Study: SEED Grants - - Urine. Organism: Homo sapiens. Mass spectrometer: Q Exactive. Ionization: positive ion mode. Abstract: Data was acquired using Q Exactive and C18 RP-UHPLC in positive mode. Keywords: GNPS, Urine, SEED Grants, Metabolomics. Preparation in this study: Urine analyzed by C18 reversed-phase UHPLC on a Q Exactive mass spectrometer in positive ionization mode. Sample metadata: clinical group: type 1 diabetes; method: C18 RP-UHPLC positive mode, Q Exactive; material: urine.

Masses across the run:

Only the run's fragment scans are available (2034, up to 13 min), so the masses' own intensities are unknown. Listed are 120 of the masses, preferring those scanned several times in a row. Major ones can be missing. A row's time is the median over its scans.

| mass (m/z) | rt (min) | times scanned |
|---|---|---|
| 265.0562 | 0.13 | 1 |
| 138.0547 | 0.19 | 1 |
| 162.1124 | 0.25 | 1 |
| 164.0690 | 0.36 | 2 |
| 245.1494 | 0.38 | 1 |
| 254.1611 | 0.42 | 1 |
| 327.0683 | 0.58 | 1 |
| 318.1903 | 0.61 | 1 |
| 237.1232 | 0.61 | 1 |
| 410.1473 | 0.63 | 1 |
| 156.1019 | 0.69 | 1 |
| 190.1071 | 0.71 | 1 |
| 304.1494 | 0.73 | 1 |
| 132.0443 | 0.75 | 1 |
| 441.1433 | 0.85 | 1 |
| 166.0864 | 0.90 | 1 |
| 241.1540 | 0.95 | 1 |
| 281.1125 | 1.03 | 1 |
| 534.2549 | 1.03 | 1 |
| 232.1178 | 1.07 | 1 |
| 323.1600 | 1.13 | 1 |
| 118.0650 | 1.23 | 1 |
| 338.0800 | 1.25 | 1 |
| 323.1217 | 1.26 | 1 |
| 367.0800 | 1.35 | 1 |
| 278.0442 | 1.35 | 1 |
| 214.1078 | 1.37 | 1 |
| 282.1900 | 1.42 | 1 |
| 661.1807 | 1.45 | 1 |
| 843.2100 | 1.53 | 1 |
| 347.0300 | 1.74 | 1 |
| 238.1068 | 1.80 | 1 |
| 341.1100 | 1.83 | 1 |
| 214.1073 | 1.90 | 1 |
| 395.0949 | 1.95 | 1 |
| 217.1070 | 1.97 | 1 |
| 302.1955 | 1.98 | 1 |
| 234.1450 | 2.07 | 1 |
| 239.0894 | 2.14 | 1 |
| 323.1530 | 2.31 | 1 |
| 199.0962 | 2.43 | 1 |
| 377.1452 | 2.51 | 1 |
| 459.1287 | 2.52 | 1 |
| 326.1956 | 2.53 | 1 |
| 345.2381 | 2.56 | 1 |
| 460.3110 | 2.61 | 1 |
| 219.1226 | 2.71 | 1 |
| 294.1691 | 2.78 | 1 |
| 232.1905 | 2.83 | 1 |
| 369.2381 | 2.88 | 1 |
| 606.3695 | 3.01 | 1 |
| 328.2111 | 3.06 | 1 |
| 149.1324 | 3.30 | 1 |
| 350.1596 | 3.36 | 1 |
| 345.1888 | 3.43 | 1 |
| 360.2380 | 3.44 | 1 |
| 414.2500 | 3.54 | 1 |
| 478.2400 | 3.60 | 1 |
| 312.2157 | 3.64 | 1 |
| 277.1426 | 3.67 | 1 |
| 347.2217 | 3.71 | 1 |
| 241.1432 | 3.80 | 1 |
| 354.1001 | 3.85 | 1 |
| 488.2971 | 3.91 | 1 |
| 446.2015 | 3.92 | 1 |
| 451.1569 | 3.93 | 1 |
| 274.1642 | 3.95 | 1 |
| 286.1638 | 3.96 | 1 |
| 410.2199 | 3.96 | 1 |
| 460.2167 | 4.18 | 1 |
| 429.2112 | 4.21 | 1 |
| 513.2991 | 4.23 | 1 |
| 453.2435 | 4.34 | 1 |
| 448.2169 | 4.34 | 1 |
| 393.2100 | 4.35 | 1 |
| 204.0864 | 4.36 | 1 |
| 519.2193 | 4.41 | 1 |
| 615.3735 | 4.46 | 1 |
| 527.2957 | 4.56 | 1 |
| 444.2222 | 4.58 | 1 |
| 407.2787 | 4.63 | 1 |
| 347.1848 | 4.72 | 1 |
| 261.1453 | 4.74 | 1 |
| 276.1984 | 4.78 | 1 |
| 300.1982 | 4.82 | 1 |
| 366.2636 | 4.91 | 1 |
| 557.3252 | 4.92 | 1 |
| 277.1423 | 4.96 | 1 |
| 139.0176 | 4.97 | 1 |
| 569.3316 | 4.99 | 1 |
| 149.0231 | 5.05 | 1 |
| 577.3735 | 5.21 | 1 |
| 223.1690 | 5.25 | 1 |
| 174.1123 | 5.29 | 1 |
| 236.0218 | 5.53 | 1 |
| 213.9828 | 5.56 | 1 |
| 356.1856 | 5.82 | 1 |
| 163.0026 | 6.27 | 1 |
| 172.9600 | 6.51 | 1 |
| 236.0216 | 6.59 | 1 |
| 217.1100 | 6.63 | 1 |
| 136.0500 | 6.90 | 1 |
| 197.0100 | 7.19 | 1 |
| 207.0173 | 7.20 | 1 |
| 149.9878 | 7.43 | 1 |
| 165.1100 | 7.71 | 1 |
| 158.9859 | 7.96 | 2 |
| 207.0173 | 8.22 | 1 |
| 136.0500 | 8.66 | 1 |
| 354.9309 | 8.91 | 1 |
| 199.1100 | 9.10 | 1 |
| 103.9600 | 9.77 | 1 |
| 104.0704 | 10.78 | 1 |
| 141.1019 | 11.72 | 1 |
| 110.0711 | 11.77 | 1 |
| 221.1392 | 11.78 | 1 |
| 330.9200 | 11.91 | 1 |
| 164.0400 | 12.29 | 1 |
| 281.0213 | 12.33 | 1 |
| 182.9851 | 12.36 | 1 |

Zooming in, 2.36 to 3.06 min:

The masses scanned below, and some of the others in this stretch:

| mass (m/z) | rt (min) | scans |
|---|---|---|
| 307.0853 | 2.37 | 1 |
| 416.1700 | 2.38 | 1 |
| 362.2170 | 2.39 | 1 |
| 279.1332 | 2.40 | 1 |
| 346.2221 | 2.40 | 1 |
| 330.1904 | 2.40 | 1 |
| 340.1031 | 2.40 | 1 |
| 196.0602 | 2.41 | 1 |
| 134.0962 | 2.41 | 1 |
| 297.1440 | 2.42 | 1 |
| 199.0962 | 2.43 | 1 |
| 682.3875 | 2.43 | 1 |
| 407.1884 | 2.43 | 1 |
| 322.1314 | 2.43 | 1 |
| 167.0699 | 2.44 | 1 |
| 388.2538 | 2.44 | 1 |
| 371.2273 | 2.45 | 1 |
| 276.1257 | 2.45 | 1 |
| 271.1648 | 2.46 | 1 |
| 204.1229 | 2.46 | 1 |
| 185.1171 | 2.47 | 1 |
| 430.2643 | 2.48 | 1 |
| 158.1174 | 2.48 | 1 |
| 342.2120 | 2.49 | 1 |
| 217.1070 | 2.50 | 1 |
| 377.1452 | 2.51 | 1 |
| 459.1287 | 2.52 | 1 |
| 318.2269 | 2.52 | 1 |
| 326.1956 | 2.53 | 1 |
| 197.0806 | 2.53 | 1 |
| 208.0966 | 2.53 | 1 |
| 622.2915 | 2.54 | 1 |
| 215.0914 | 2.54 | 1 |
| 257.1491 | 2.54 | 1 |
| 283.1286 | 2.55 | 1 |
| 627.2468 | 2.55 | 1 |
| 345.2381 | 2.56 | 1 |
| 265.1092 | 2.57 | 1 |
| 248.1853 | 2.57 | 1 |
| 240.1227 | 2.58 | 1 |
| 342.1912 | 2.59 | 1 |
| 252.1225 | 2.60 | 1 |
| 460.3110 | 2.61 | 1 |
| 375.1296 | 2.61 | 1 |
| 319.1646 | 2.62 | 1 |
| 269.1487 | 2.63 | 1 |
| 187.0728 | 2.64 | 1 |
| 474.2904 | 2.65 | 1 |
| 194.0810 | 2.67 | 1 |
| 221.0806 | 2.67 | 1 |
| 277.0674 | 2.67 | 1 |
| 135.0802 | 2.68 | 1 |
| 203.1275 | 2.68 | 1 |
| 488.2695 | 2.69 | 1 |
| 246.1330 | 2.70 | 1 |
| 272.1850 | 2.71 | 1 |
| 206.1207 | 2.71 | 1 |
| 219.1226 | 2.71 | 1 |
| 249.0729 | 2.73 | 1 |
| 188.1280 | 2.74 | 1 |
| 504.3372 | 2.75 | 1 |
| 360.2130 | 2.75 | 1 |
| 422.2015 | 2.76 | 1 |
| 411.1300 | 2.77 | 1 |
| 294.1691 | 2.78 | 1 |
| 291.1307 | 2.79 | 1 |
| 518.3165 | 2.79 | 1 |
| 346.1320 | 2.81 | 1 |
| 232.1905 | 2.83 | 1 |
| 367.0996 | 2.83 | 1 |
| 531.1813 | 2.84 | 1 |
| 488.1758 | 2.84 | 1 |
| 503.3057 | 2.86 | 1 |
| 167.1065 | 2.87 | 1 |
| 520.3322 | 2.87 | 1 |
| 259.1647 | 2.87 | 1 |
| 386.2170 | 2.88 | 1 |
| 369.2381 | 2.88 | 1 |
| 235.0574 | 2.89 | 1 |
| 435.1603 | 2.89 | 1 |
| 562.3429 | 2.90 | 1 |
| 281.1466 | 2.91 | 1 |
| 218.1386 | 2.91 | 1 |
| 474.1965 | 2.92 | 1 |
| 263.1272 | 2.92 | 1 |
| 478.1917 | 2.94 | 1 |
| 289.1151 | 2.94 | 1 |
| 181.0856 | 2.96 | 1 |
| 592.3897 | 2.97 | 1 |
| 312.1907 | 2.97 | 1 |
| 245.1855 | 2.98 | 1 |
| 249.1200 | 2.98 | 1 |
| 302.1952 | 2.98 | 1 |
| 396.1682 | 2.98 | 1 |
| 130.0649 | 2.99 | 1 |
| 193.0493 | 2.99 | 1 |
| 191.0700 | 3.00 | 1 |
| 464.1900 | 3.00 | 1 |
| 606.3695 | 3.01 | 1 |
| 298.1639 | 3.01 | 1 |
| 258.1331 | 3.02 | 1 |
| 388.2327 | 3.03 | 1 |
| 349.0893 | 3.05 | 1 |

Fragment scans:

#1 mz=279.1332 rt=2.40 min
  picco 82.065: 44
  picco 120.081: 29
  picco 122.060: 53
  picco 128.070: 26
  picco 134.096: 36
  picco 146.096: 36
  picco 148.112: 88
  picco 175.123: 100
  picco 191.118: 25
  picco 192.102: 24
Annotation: Tentative composition C14H19N2O4+. (p = 0.52).
Peak assignments: 82.065 C5H8N+; 120.081 C8H10N+; 122.060 C7H8NO+; 128.070 C6H10NO2+; 134.096 C9H12N+; 146.096 C10H12N+; 148.112 C10H14N+; 175.123 C11H15N2+; 191.118 C11H15N2O+ (loss of C3H4O3); 192.102 C11H14NO2+ (loss of C3H5NO2)

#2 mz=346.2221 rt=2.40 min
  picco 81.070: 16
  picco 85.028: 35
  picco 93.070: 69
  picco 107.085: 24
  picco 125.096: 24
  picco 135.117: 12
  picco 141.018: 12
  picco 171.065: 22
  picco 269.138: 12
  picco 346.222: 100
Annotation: acylcarnitine; CAR 10:1;O2; C17H31NO6; [M+H]+.
Peak assignments: 81.070 C6H9+; 85.028 C4H5O2+; 93.070 C7H9+; 107.085 C8H11+; 125.096 C8H13O+; 135.117 C10H15+; 141.018 C6H5O4+; 171.065 C8H11O4+; 269.138 C14H21O5+; 346.222 precursor

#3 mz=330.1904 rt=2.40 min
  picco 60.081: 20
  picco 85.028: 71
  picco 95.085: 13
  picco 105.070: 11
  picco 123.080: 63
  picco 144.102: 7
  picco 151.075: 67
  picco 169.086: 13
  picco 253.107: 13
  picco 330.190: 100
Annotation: acylcarnitine; CAR 9:2;O2; C16H27NO6; [M+H]+.
Peak assignments: 60.081 C3H10N+; 85.028 C4H5O2+; 95.085 C7H11+; 105.070 C8H9+; 123.080 C8H11O+; 144.102 C7H14NO2+; 151.075 C9H11O2+; 169.086 C9H13O3+; 253.107 C13H17O5+; 330.190 precursor

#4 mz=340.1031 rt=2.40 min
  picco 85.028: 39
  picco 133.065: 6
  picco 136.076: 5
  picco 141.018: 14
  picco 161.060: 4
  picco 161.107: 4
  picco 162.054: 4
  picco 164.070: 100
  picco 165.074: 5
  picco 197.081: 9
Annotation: Likely formula C15H17NO8 ([M+H]+, ion C15H18NO8+). (p = 0.94). Likely class: Organooxygen compounds.
Candidates for C15H17NO8 [M+H]+, with the chance of each: O=C1CCc2cc(OC3OC(C(=O)O)C(O)C(O)C3O)ccc2N1: 0.29; C=CC(=O)Nc1ccc(OC2OC(C(=O)O)C(O)C(O)C2O)cc1: 0.04; 5-Hydroxy-6-methoxyindole glucuronide, COc1cc2[nH]ccc2cc1OC1OC(C(=O)O)C(O)C(O)C1O: 0.04; something else: 0.63
Peak assignments: 85.028 C4H5O2+; 133.065 C9H9O+; 136.076 C8H10NO+; 141.018 C6H5O4+; 161.060 C10H9O2+; 162.054 C9H8NO2+; 164.070 C9H10NO2+; 197.081 C10H13O4+

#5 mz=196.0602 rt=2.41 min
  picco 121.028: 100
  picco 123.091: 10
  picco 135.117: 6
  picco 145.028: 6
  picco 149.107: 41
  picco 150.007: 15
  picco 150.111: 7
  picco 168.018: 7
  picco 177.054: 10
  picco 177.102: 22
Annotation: Composition C9H10NO4+; not identified further. (p = 1.00).
Peak assignments: 121.028 C7H5O2+ (loss of C2H5NO2)

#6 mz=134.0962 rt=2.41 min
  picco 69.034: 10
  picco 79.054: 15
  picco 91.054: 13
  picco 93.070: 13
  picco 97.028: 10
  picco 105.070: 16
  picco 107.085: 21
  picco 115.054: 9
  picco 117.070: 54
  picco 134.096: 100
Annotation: Composition C9H12N+; not identified further. (p = 1.00).
Peak assignments: 79.054 C6H7+ (loss of C3H5N); 91.054 C7H7+ (loss of C2H5N); 93.070 C7H9+ (loss of C2H3N); 105.070 C8H9+ (loss of CH3N); 107.085 C8H11+ (loss of HCN); 117.070 C9H9+ (loss of NH3); 134.096 precursor

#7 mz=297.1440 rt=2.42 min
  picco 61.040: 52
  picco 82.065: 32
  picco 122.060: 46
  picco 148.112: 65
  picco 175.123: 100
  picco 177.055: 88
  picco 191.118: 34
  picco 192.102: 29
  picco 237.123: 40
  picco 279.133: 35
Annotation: Likely formula C14H20N2O5 ([M+H]+, ion C14H21N2O5+). (p = 0.77).
Candidates for C14H20N2O5 [M+H]+, with the chance of each: CC(=O)NC(CCCCn1c(C=O)ccc1CO)C(=O)O (in silico): 0.07; CC(=O)OCc1ccc(C=O)n1CCCCC(N)C(=O)O (in silico): 0.03; something else: 0.90
Peak assignments: 82.065 C5H8N+; 122.060 C7H8NO+; 148.112 C10H14N+; 175.123 C11H15N2+; 177.055 C10H9O3+; 191.118 C11H15N2O+; 192.102 C11H14NO2+; 237.123 C12H17N2O3+ (loss of C2H4O2); 279.133 C14H19N2O4+ (loss of H2O)

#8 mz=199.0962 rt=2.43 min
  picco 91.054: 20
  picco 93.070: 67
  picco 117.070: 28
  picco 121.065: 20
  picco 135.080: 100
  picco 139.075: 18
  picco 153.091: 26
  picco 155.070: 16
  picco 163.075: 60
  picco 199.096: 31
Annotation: Composition C10H15O4+; not identified further. (p = 1.00).
Peak assignments: 91.054 C7H7+; 93.070 C7H9+; 117.070 C9H9+; 121.065 C8H9O+ (loss of C2H6O3); 135.080 C9H11O+ (loss of CH2O2 + H2O); 139.075 C8H11O2+ (loss of C2H4O2); 153.091 C9H13O2+ (loss of CH2O2); 155.070 C8H11O3+ (loss of C2H4O); 163.075 C10H11O2+ (loss of 2 H2O); 199.096 precursor

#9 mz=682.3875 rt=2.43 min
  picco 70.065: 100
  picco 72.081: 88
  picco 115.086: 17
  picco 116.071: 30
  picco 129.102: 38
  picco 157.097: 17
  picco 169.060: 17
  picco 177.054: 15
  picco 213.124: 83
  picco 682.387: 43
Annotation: By mass alone: 169.060 C7H9N2O3+, 157.097 C7H13N2O2+, 129.102 C6H13N2O+, 116.071 C5H10NO2+, 115.086 C5H11N2O+, 72.081 C4H10N+, 70.065 C4H8N+.

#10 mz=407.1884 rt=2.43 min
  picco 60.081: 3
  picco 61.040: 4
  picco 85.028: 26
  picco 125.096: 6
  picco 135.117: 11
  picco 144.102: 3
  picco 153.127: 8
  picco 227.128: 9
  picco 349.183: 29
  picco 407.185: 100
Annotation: By mass alone: 153.127 C10H17O+, 144.102 C7H14NO2+, 135.117 C10H15+, 125.096 C8H13O+, 85.028 C4H5O2+, 60.081 C3H10N+.

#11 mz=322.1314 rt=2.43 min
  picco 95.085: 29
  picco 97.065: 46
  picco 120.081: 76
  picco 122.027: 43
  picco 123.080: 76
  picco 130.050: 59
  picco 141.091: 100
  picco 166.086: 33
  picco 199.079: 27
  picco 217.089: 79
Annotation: Likely formula C13H23NO6S ([M+H]+, ion C13H24NO6S+). (p = 0.98). Likely class: Carboxylic acids and derivatives.
Peak assignments: 95.085 C7H11+; 97.065 C6H9O+; 120.081 C8H10N+; 122.027 C3H8NO2S+; 123.080 C8H11O+; 130.050 C5H8NO3+; 141.091 C8H13O2+; 166.086 C9H12NO2+; 199.079 C10H15O2S+; 217.089 C10H17O3S+

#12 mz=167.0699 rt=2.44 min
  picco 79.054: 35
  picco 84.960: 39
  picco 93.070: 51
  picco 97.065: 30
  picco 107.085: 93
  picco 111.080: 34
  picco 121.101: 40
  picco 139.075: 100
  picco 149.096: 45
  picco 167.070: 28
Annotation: Neutral losses: CO to 139.075, C2H2O3 to 93.070. Tentative formulas, best first: C9H11O3+ 0.77. Under C9H11O3+: assigned product ions: 139.075 C8H11O2+, 111.080 C7H11O+, 97.065 C6H9O+, 93.070 C7H9+, 79.054 C6H7+. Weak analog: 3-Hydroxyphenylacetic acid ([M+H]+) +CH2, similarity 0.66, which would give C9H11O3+.

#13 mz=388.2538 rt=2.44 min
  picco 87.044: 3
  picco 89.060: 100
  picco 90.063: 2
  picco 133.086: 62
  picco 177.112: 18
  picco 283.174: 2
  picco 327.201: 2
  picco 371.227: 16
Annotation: Best structure, with high confidence: Octaethylene glycol, OCCOCCOCCOCCOCCOCCOCCOCCO (C16H34O9, [M+NH4]+). (p = 0.90). Likely class: Organooxygen compounds.
Candidates for C16H34O9 [M+NH4]+, with the chance of each: Octaethylene glycol, OCCOCCOCCOCCOCCOCCOCCOCCO: 0.90; something else: 0.10
Peak assignments: 89.060 C4H9O2+ (*CCOCCO); 133.086 C6H13O3+ (*CCOCCOCCO); 177.112 C8H17O4+ (*CCOCCOCCOCCO); 371.227 C16H35O9+ (loss of NH3)

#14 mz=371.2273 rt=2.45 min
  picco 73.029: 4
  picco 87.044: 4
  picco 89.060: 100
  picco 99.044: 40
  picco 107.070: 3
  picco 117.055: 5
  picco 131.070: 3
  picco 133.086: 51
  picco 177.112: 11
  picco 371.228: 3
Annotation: Elutes with scan 13, and the two masses fit one molecule, C16H34O9, as [M+NH4]+ there and [M+H]+ here. Likely Octaethylene glycol, OCCOCCOCCOCCOCCOCCOCCOCCO (C16H34O9, [M+H]+). (p = 0.90). Likely class: Organooxygen compounds.
Candidates for C16H34O9 [M+H]+, with the chance of each: Octaethylene glycol, OCCOCCOCCOCCOCCOCCOCCOCCO: 0.90; something else: 0.10
Peak assignments: 73.029 C3H5O2+; 87.044 C4H7O2+; 89.060 C4H9O2+ (*CCOCCO); 99.044 C5H7O2+; 117.055 C5H9O3+; 133.086 C6H13O3+ (*CCOCCOCCO); 177.112 C8H17O4+ (*CCOCCOCCOCCO); 371.228 precursor

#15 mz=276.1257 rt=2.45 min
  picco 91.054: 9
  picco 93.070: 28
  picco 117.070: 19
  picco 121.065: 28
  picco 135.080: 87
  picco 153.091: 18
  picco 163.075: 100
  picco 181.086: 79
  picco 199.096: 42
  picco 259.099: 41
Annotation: Likely formula C12H18O4S ([M+NH4]+, ion C12H22NO4S+). (p = 0.93).
Peak assignments: 91.054 C7H7+; 93.070 C7H9+; 117.070 C9H9+; 121.065 C8H9O+; 135.080 C9H11O+; 153.091 C9H13O2+; 163.075 C10H11O2+; 181.086 C10H13O3+; 199.096 C10H15O4+ (loss of C2H7NS); 259.099 C12H19O4S+ (loss of NH3)

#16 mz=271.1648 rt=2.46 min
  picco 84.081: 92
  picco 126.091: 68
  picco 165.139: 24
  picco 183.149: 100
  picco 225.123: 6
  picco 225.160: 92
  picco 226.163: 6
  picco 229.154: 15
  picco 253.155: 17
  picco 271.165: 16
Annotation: Likely formula C13H22N2O4 ([M+H]+, ion C13H23N2O4+). (p = 0.94).
Peak assignments: 84.081 C5H10N+; 126.091 C7H12NO+; 165.139 C10H17N2+; 183.149 C10H19N2O+ (loss of C3H4O3); 225.123 C11H17N2O3+ (loss of C2H6O); 225.160 C12H21N2O2+ (loss of CH2O2); 229.154 C11H21N2O3+ (loss of C2H2O); 253.155 C13H21N2O3+ (loss of H2O); 271.165 precursor

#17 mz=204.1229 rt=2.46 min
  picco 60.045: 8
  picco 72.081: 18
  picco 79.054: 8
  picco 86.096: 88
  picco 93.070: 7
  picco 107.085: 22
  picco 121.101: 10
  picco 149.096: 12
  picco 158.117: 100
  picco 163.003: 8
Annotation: Composition C9H18NO4+; not identified further. (p = 1.00). Likely class: Carboxylic acids and derivatives.
Peak assignments: 60.045 C2H6NO+; 72.081 C4H10N+; 79.054 C6H7+; 86.096 C5H12N+; 93.070 C7H9+; 107.085 C8H11+; 158.117 C8H16NO2+ (loss of CH2O2)

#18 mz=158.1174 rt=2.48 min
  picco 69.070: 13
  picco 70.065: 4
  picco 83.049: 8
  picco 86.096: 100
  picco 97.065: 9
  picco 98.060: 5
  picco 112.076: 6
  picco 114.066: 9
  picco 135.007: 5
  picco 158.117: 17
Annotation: Composition C8H16NO2+; not identified further. (p = 0.99).
Peak assignments: 69.070 C5H9+ (loss of C3H7NO2); 70.065 C4H8N+ (loss of C4H8O2); 83.049 C5H7O+ (loss of C3H9NO); 86.096 C5H12N+ (loss of C3H4O2); 97.065 C6H9O+ (loss of C2H7NO); 98.060 C5H8NO+ (loss of C3H8O); 112.076 C6H10NO+ (loss of C2H6O); 158.117 precursor

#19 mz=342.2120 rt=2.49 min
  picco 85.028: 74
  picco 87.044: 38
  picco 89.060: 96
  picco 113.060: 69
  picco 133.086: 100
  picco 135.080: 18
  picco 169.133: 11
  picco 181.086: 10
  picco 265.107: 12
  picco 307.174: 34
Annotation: Likely formula C14H28O8 ([M+NH4]+, ion C14H32NO8+). (p = 0.98). Likely class: Organooxygen compounds.
Peak assignments: 85.028 C4H5O2+; 87.044 C4H7O2+; 89.060 C4H9O2+; 113.060 C6H9O2+; 133.086 C6H13O3+; 135.080 C9H11O+; 181.086 C10H13O3+; 307.174 C14H27O7+ (loss of H2O + NH3)

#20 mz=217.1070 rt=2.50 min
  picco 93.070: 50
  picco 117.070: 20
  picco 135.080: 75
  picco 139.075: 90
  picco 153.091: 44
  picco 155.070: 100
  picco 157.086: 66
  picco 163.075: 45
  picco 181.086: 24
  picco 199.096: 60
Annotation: Precursor ion composition C10H17O5+; no structure assigned.
Peak assignments: 93.070 C7H9+; 117.070 C9H9+; 135.080 C9H11O+; 139.075 C8H11O2+ (loss of C2H6O3); 153.091 C9H13O2+ (loss of CH2O2 + H2O); 155.070 C8H11O3+ (loss of C2H6O2); 157.086 C8H13O3+ (loss of C2H4O2); 163.075 C10H11O2+ (loss of 3 H2O); 181.086 C10H13O3+ (loss of 2 H2O); 199.096 C10H15O4+ (loss of H2O)

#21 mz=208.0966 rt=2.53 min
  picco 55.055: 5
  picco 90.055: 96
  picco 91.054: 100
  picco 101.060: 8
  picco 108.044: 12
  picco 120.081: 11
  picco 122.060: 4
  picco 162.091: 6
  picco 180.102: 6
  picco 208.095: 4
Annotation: Likely formula C11H13NO3 ([M+H]+, ion C11H14NO3+). (p = 0.97).
Candidates for C11H13NO3 [M+H]+, with the chance of each: phenylacetylalanine, CC(NC(=O)Cc1ccccc1)C(=O)O: 0.10; Phenylacetylglycine methyl ester, COC(=O)CNC(=O)Cc1ccccc1: 0.03; something else: 0.87
Peak assignments: 55.055 C4H7+; 90.055 C3H8NO2+; 91.054 C7H7+; 101.060 C5H9O2+; 108.044 C6H6NO+; 120.081 C8H10N+ (loss of C3H4O3); 162.091 C10H12NO+ (loss of CH2O2); 180.102 C10H14NO2+ (loss of CO); 208.095 precursor

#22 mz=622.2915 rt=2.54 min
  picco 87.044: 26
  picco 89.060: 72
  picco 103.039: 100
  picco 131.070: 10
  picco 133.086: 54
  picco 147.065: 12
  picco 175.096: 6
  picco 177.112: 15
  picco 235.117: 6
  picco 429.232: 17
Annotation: Likely formula C24H44O17 ([M+NH4]+, ion C24H48NO17+). (p = 0.97). Likely class: Organooxygen compounds.
Candidates for C24H44O17 [M+NH4]+, with the chance of each: O=C(COCCOCCOCCOCCOCCOCCOCCOCCO)OC1OC(C(=O)O)C(O)C(O)C1O (in silico): 0.14; something else: 0.86
Peak assignments: 87.044 C4H7O2+; 89.060 C4H9O2+; 103.039 C4H7O3+; 131.070 C6H11O3+; 133.086 C6H13O3+; 147.065 C6H11O4+; 175.096 C8H15O4+; 177.112 C8H17O4+; 235.117 C10H19O6+; 429.232 C18H37O11+

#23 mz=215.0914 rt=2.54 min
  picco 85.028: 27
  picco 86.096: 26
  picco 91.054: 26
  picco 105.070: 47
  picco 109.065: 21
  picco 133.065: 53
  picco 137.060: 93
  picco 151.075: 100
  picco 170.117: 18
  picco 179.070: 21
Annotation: Formula only (level 4): C10H14O5, [M+H]+.
Peak assignments: 85.028 C4H5O2+; 91.054 C7H7+; 105.070 C8H9+; 109.065 C7H9O+; 133.065 C9H9O+; 137.060 C8H9O2+ (loss of C2H6O3); 151.075 C9H11O2+ (loss of CH2O2 + H2O); 179.070 C10H11O3+ (loss of 2 H2O)

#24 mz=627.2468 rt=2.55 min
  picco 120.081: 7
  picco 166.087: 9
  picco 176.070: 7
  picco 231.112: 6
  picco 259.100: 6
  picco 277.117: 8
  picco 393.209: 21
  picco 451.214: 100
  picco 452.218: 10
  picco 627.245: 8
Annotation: Elutes with scan 22, and the two masses fit one molecule, C24H44O17, as [M+NH4]+ there and [M+Na]+ here. The ion is then C24H44NaO17+.
Peak assignments: 393.209 C16H34NaO9+; 451.214 C18H36NaO11+; 627.245 precursor

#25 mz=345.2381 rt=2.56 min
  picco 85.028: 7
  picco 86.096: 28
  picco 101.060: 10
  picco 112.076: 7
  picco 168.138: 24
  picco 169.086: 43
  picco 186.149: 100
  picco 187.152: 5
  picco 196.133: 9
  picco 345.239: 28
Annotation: Likely formula C17H32N2O5 ([M+H]+, ion C17H33N2O5+). (p = 0.76). Likely class: Carboxylic acids and derivatives.
Peak assignments: 85.028 C4H5O2+; 86.096 C5H12N+; 101.060 C5H9O2+; 112.076 C6H10NO+; 168.138 C10H18NO+; 169.086 C9H13O3+; 186.149 C10H20NO2+; 196.133 C11H18NO2+; 345.239 precursor

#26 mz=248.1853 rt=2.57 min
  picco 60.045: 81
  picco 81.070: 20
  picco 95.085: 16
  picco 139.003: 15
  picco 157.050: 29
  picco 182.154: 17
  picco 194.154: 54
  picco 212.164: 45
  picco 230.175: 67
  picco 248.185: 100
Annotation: Likely formula C12H25NO4 ([M+H]+, ion C12H26NO4+). (p = 0.91).
Peak assignments: 60.045 C2H6NO+; 81.070 C6H9+; 95.085 C7H11+; 182.154 C11H20NO+; 194.154 C12H20NO+ (loss of 3 H2O); 212.164 C12H22NO2+ (loss of 2 H2O); 230.175 C12H24NO3+ (loss of H2O); 248.185 precursor

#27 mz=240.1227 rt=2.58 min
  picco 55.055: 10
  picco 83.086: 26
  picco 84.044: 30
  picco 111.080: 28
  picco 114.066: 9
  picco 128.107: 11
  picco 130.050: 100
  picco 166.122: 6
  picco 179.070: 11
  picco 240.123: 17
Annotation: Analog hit: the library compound | CCCCC=CC(=O)NC(CCC(N)=O)C(=O)O | [M+H]+ | delta -17.0265 | -H3N. That gives C12H18NO4+. Treat the relationship as a lead only.
Peak assignments: 55.055 C4H7+; 83.086 C6H11+; 84.044 C4H6NO+; 111.080 C7H11O+; 128.107 C7H14NO+; 130.050 C5H8NO3+; 166.122 C10H16NO+ (loss of C2H2O3); 240.123 precursor

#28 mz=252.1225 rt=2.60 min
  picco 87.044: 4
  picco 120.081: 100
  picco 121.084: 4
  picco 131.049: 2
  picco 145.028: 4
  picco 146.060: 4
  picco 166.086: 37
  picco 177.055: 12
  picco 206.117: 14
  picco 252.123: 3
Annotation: Likely formula C13H17NO4 ([M+H]+, ion C13H18NO4+). (p = 0.99). Likely class: Carboxylic acids and derivatives.
Peak assignments: 120.081 C8H10N+; 166.086 C9H12NO2+ (loss of C4H6O2); 177.055 C10H9O3+ (loss of C3H9NO); 206.117 C12H16NO2+ (loss of CH2O2); 252.123 precursor

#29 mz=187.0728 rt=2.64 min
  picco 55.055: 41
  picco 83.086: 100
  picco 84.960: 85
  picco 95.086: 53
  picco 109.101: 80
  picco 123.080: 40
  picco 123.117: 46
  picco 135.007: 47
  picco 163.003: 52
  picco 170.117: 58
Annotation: Tentative composition C10H12NaO2+. This ion alone may not settle the call. Some main peaks are unassigned, so the spectrum may be mixed.

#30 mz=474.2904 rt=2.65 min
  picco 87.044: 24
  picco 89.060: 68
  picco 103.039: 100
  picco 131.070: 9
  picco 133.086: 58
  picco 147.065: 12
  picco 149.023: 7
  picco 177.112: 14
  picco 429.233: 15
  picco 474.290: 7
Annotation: Likely formula C20H40O11 ([M+NH4]+, ion C20H44NO11+). (p = 0.97).
Candidates for C20H40O11 [M+NH4]+, with the chance of each: CCOC(=O)COCCOCCOCCOCCOCCOCCOCCOCCO (in silico): 0.19; something else: 0.81
Peak assignments: 87.044 C4H7O2+; 89.060 C4H9O2+; 103.039 C4H7O3+; 131.070 C6H11O3+; 133.086 C6H13O3+; 147.065 C6H11O4+; 149.023 C8H5O3+; 177.112 C8H17O4+; 429.233 C18H37O11+ (loss of C2H7N); 474.290 precursor

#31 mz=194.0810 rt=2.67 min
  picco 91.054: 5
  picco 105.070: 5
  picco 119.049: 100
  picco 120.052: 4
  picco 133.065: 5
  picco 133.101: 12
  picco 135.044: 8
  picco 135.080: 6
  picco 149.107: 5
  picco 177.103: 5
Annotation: Composition C10H12NO3+; not identified further. (p = 1.00).
Peak assignments: 91.054 C7H7+; 105.070 C8H9+ (loss of C2H3NO3); 119.049 C8H7O+ (loss of C2H5NO2); 133.065 C9H9O+ (loss of CH3NO2); 135.044 C8H7O2+ (loss of C2H5NO); 135.080 C9H11O+ (loss of CHNO2)

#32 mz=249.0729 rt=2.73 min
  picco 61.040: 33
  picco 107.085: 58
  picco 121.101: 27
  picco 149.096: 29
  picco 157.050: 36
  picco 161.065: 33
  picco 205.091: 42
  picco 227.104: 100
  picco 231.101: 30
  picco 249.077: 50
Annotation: Composition C11H14NaO5+; not identified further. This ion alone may not settle the call.

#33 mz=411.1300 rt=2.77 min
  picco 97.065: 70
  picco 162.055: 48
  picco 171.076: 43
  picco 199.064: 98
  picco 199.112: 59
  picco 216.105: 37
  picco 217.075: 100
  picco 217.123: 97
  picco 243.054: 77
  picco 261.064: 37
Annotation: Tentative composition C19H23O10+. This scan alone may not settle the call. Some main peaks are unassigned, so the spectrum may be mixed.

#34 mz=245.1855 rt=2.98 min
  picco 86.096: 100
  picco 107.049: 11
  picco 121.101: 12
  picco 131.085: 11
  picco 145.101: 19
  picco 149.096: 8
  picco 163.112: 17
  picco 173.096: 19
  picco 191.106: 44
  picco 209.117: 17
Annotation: [M+H]+ of C12H24N2O3; a weak lead is Leucylleucine, CC(C)CC(N)C(=O)NC(CC(C)C)C(=O)O or something close to it. (p = 0.59). Likely class: Carboxylic acids and derivatives.
Candidates for C12H24N2O3 [M+H]+, with the chance of each: Leucylleucine, CC(C)CC(N)C(=O)NC(CC(C)C)C(=O)O: 0.05; Isoleucylisoleucine, CCC(C)C(N)C(=O)NC(C(=O)O)C(C)CC: 0.05; H-Leu-Ile-OH, CCC(C)C(NC(=O)C(N)CC(C)C)C(=O)O: 0.03; something else: 0.87
Peak assignments: 86.096 C5H12N+; 107.049 C7H7O+; 121.101 C9H13+; 131.085 C10H11+; 145.101 C11H13+; 149.096 C10H13O+; 163.112 C11H15O+

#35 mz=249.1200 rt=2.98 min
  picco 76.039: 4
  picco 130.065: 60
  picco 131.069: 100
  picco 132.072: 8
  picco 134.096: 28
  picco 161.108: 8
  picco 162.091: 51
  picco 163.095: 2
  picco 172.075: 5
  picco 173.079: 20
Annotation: By mass alone: 134.096 C9H12N+.

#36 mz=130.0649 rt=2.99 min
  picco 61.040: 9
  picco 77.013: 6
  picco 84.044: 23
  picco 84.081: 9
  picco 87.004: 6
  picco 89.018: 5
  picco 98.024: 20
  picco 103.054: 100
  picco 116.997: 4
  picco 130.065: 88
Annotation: Tentative composition C9H8N+. (p = 0.52).
Peak assignments: 103.054 C8H7+ (loss of HCN); 130.065 precursor

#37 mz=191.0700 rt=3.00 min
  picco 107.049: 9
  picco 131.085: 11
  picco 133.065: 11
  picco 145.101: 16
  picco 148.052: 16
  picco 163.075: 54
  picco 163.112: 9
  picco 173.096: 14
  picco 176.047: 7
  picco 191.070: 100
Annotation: [M+H-H2O]+ of C11H12O4; a weak lead is 3,4-Dimethoxycinnamic acid, COc1ccc(C=CC(=O)O)cc1OC or something close to it. (p = 0.65).
Candidates for C11H12O4 [M+H-H2O]+, with the chance of each: 3,4-Dimethoxycinnamic acid, COc1ccc(C=CC(=O)O)cc1OC: 0.44; 3,5-Dimethoxycinnamic acid, COc1cc(C=CC(=O)O)cc(OC)c1: 0.03; something else: 0.53
Peak assignments: 107.049 C7H7O+ (loss of C4H4O2); 133.065 C9H9O+ (loss of C2H2O2); 148.052 C9H8O2+•; 163.075 C10H11O2+ (loss of CO); 176.047 C10H8O3+•; 191.070 precursor

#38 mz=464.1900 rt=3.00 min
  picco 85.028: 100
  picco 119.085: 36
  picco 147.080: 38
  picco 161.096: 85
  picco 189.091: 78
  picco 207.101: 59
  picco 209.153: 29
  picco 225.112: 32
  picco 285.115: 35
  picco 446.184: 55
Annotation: By mass alone: 119.085 C9H11+, 85.028 C4H5O2+. Tentative formulas, best first: C23H30NO9+ 0.40.

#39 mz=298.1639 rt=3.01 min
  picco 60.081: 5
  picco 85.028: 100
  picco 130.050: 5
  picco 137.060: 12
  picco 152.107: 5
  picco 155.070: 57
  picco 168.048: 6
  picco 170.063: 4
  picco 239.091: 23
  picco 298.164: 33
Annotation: Tentative composition C15H24NO5+. This scan alone may not settle the call. (p = 0.72).
Peak assignments: 60.081 C3H10N+; 85.028 C4H5O2+; 130.050 C5H8NO3+; 137.060 C8H9O2+; 152.107 C9H14NO+; 155.070 C8H11O3+; 239.091 C12H15O5+ (loss of C3H9N); 298.164 precursor

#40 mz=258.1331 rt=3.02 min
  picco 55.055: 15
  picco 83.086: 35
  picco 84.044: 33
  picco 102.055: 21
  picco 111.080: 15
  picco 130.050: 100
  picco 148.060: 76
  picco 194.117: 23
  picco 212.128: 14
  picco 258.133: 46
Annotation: [M+H]+ of C12H19NO5; a weak lead is 2-[[(E)-hept-2-enoyl]amino]pentanedioic acid, CCCCC=CC(=O)NC(CCC(=O)O)C(=O)O or something close to it. (p = 0.51). Likely class: Carboxylic acids and derivatives.
Candidates for C12H19NO5 [M+H]+, with the chance of each: 2-[[(E)-hept-2-enoyl]amino]pentanedioic acid, CCCCC=CC(=O)NC(CCC(=O)O)C(=O)O: 0.41; 2-(cyclohexanecarbonylamino)pentanedioic acid, O=C(O)CCC(NC(=O)C1CCCCC1)C(=O)O: 0.05; something else: 0.54
Peak assignments: 55.055 C4H7+; 83.086 C6H11+; 84.044 C4H6NO+; 102.055 C4H8NO2+; 111.080 C7H11O+; 130.050 C5H8NO3+; 148.060 C5H10NO4+; 194.117 C11H16NO2+ (loss of CH2O2 + H2O); 212.128 C11H18NO3+ (loss of CH2O2); 258.133 precursor

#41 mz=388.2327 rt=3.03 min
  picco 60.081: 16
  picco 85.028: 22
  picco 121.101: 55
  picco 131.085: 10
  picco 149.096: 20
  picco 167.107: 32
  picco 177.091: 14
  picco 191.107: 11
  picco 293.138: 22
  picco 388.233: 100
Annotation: Tentatively the lipid CAR 12:2;O3 (C19H33NO7, [M+H]+). (p = 0.58).
Peak assignments: 60.081 C3H10N+; 85.028 C4H5O2+; 121.101 C9H13+; 131.085 C10H11+; 149.096 C10H13O+; 167.107 C10H15O2+; 177.091 C11H13O2+; 191.107 C12H15O2+; 293.138 C16H21O5+; 388.233 precursor

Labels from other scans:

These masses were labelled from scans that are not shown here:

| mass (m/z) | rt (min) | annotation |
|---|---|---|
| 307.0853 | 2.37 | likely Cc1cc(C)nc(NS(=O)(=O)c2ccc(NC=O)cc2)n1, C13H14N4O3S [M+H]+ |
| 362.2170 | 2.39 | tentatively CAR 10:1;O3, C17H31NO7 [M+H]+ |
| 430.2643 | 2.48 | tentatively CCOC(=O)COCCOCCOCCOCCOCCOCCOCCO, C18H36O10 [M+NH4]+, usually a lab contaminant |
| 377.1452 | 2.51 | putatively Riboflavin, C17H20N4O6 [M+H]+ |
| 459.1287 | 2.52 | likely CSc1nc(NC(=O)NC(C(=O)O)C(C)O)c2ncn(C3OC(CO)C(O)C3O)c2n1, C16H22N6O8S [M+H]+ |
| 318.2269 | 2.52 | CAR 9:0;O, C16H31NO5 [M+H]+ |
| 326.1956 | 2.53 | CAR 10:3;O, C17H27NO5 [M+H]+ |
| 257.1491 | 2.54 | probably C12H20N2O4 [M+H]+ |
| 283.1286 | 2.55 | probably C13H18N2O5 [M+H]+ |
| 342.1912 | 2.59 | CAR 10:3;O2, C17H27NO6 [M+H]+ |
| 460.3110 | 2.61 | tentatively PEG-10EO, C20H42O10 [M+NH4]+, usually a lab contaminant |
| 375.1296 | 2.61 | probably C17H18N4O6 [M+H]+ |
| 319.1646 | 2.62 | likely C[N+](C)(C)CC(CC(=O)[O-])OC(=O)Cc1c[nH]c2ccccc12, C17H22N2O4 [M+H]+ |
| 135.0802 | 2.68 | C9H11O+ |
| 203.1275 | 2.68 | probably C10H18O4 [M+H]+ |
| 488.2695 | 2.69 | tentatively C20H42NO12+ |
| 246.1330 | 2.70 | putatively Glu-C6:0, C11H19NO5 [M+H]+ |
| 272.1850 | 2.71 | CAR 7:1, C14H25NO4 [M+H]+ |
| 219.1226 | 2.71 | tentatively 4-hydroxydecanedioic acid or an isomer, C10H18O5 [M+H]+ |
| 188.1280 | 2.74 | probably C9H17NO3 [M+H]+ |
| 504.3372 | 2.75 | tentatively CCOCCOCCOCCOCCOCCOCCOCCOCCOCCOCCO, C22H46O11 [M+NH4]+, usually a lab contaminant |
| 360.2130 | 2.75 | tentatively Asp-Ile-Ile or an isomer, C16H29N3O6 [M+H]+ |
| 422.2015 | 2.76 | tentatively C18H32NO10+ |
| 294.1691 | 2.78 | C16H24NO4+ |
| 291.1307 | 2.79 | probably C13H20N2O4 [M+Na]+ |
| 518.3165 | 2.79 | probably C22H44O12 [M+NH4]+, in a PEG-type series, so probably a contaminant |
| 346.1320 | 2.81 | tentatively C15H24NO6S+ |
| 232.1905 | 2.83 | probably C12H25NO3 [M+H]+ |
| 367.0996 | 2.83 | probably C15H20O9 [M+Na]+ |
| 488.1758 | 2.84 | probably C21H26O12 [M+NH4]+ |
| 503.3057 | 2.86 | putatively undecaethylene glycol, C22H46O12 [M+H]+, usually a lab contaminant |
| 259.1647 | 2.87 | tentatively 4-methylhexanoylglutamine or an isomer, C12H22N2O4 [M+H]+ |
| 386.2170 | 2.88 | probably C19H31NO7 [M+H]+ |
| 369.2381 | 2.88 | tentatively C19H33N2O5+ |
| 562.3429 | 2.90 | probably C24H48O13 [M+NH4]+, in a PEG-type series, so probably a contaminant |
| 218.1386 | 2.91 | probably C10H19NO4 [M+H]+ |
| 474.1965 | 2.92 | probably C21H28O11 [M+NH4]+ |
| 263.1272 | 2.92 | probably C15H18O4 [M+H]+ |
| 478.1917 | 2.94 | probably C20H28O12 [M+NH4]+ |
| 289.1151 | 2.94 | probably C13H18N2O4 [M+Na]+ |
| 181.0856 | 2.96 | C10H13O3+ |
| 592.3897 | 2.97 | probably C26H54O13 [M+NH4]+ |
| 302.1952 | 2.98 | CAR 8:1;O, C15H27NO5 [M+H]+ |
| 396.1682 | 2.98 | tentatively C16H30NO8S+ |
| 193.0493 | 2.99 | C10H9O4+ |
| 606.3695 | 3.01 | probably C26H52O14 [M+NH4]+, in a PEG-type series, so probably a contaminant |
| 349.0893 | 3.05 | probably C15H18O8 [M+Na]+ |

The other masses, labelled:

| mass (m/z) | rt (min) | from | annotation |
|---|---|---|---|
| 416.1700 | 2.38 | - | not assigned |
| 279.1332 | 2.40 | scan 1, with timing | probably [M+H-H2O]+ of the molecule that gives 297.1440 (C14H20N2O5) |
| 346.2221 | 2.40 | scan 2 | CAR 10:1;O2, C17H31NO6 [M+H]+ |
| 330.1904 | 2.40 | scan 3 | CAR 9:2;O2, C16H27NO6 [M+H]+ |
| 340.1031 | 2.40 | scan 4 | probably C15H17NO8 [M+H]+ |
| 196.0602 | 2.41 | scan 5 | C9H10NO4+ |
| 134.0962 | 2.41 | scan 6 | C9H12N+ |
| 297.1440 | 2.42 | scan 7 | probably C14H20N2O5 [M+H]+ |
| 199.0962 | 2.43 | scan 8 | C10H15O4+ |
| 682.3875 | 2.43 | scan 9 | not assigned |
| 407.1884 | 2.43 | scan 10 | not assigned |
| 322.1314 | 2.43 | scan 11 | probably C13H23NO6S [M+H]+ |
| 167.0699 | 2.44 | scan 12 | not assigned |
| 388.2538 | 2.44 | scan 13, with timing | probably [M+NH4]+ of the molecule that gives 371.2273 (likely Octaethylene glycol), usually a lab contaminant |
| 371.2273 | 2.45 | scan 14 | likely Octaethylene glycol, C16H34O9 [M+H]+, usually a lab contaminant |
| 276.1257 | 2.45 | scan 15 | probably C12H18O4S [M+NH4]+ |
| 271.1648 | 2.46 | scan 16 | probably C13H22N2O4 [M+H]+ |
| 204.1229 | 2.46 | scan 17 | C9H18NO4+ |
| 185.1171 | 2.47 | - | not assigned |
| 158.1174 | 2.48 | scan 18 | C8H16NO2+ |
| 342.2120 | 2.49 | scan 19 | probably C14H28O8 [M+NH4]+, in a PEG-type series, so probably a contaminant |
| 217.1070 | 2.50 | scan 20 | C10H17O5+ |
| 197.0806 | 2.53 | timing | probably [M+H-H2O]+ of the molecule that gives 215.0914 (C10H14O5) |
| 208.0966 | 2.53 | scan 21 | probably C11H13NO3 [M+H]+ |
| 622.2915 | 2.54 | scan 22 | probably C24H44O17 [M+NH4]+ |
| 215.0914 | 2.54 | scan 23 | probably C10H14O5 [M+H]+ |
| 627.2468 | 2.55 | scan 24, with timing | probably [M+Na]+ of the molecule that gives 622.2915 (C24H44O17) |
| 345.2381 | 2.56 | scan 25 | probably C17H32N2O5 [M+H]+ |
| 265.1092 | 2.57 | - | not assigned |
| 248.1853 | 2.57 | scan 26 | probably C12H25NO4 [M+H]+ |
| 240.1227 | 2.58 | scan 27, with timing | probably [M+H-NH3]+ of the molecule that gives 257.1491 (C12H20N2O4) |
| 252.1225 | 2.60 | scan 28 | probably C13H17NO4 [M+H]+ |
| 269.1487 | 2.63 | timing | probably [M+NH4]+ of the molecule that gives 252.1225 (C13H17NO4) |
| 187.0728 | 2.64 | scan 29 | tentatively C10H12NaO2+ (the spectrum may be mixed) |
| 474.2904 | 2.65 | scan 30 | probably C20H40O11 [M+NH4]+, in a PEG-type series, so probably a contaminant |
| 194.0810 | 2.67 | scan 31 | C10H12NO3+ |
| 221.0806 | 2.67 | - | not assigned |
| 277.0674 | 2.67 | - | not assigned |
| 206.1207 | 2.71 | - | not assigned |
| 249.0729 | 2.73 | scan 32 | probably C11H14NaO5+ |
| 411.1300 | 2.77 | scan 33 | tentatively C19H23O10+ (the spectrum may be mixed) |
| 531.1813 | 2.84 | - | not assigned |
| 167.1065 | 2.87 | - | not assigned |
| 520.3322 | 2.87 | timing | probably [M+NH4]+ of the molecule that gives 503.3057 (putatively undecaethylene glycol), usually a lab contaminant |
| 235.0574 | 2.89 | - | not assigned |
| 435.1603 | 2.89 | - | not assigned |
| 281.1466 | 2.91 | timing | probably [M+Na]+ of the molecule that gives 259.1647 (tentatively 4-methylhexanoylglutamine or an isomer) |
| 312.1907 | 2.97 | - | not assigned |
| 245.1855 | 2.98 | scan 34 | tentatively Leucylleucine or an isomer, C12H24N2O3 [M+H]+ |
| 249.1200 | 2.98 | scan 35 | not assigned |
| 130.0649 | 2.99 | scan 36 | tentatively C9H8N+ |
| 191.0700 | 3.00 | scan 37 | tentatively 3,4-Dimethoxycinnamic acid or an isomer, C11H12O4 [M+H-H2O]+ |
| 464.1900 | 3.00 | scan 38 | not assigned |
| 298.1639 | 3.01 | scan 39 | tentatively C15H24NO5+ |
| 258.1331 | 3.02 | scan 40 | tentatively 2-[[(E)-hept-2-enoyl]amino]pentanedioic acid or an isomer, C12H19NO5 [M+H]+ |
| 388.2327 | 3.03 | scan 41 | tentatively CAR 12:2;O3, C19H33NO7 [M+H]+ |

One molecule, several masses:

- At 2.42 min, 2 masses probably come from one molecule, C14H20N2O5: 297.1440 [M+H]+ and 279.1332 [M+H-H2O]+.
- At 2.45 min, 2 masses probably come from one molecule, likely Octaethylene glycol (C16H34O9), usually a lab contaminant: 371.2273 [M+H]+ and 388.2538 [M+NH4]+.
- At 2.54 min, 2 masses probably come from one molecule, C24H44O17: 622.2915 [M+NH4]+ and 627.2468 [M+Na]+.
- At 2.54 min, 2 masses probably come from one molecule, C10H14O5: 215.0914 [M+H]+ and 197.0806 [M+H-H2O]+.
- At 2.54 min, 2 masses probably come from one molecule, C12H20N2O4: 257.1491 [M+H]+ and 240.1227 [M+H-NH3]+.
- At 2.60 min, 2 masses probably come from one molecule, C13H17NO4: 252.1225 [M+H]+ and 269.1487 [M+NH4]+.
- At 2.86 min, 2 masses probably come from one molecule, putatively undecaethylene glycol (C22H46O12), usually a lab contaminant: 503.3057 [M+H]+ and 520.3322 [M+NH4]+.
- At 2.87 min, 2 masses probably come from one molecule, tentatively 4-methylhexanoylglutamine or an isomer (C12H22N2O4): 259.1647 [M+H]+ and 281.1466 [M+Na]+.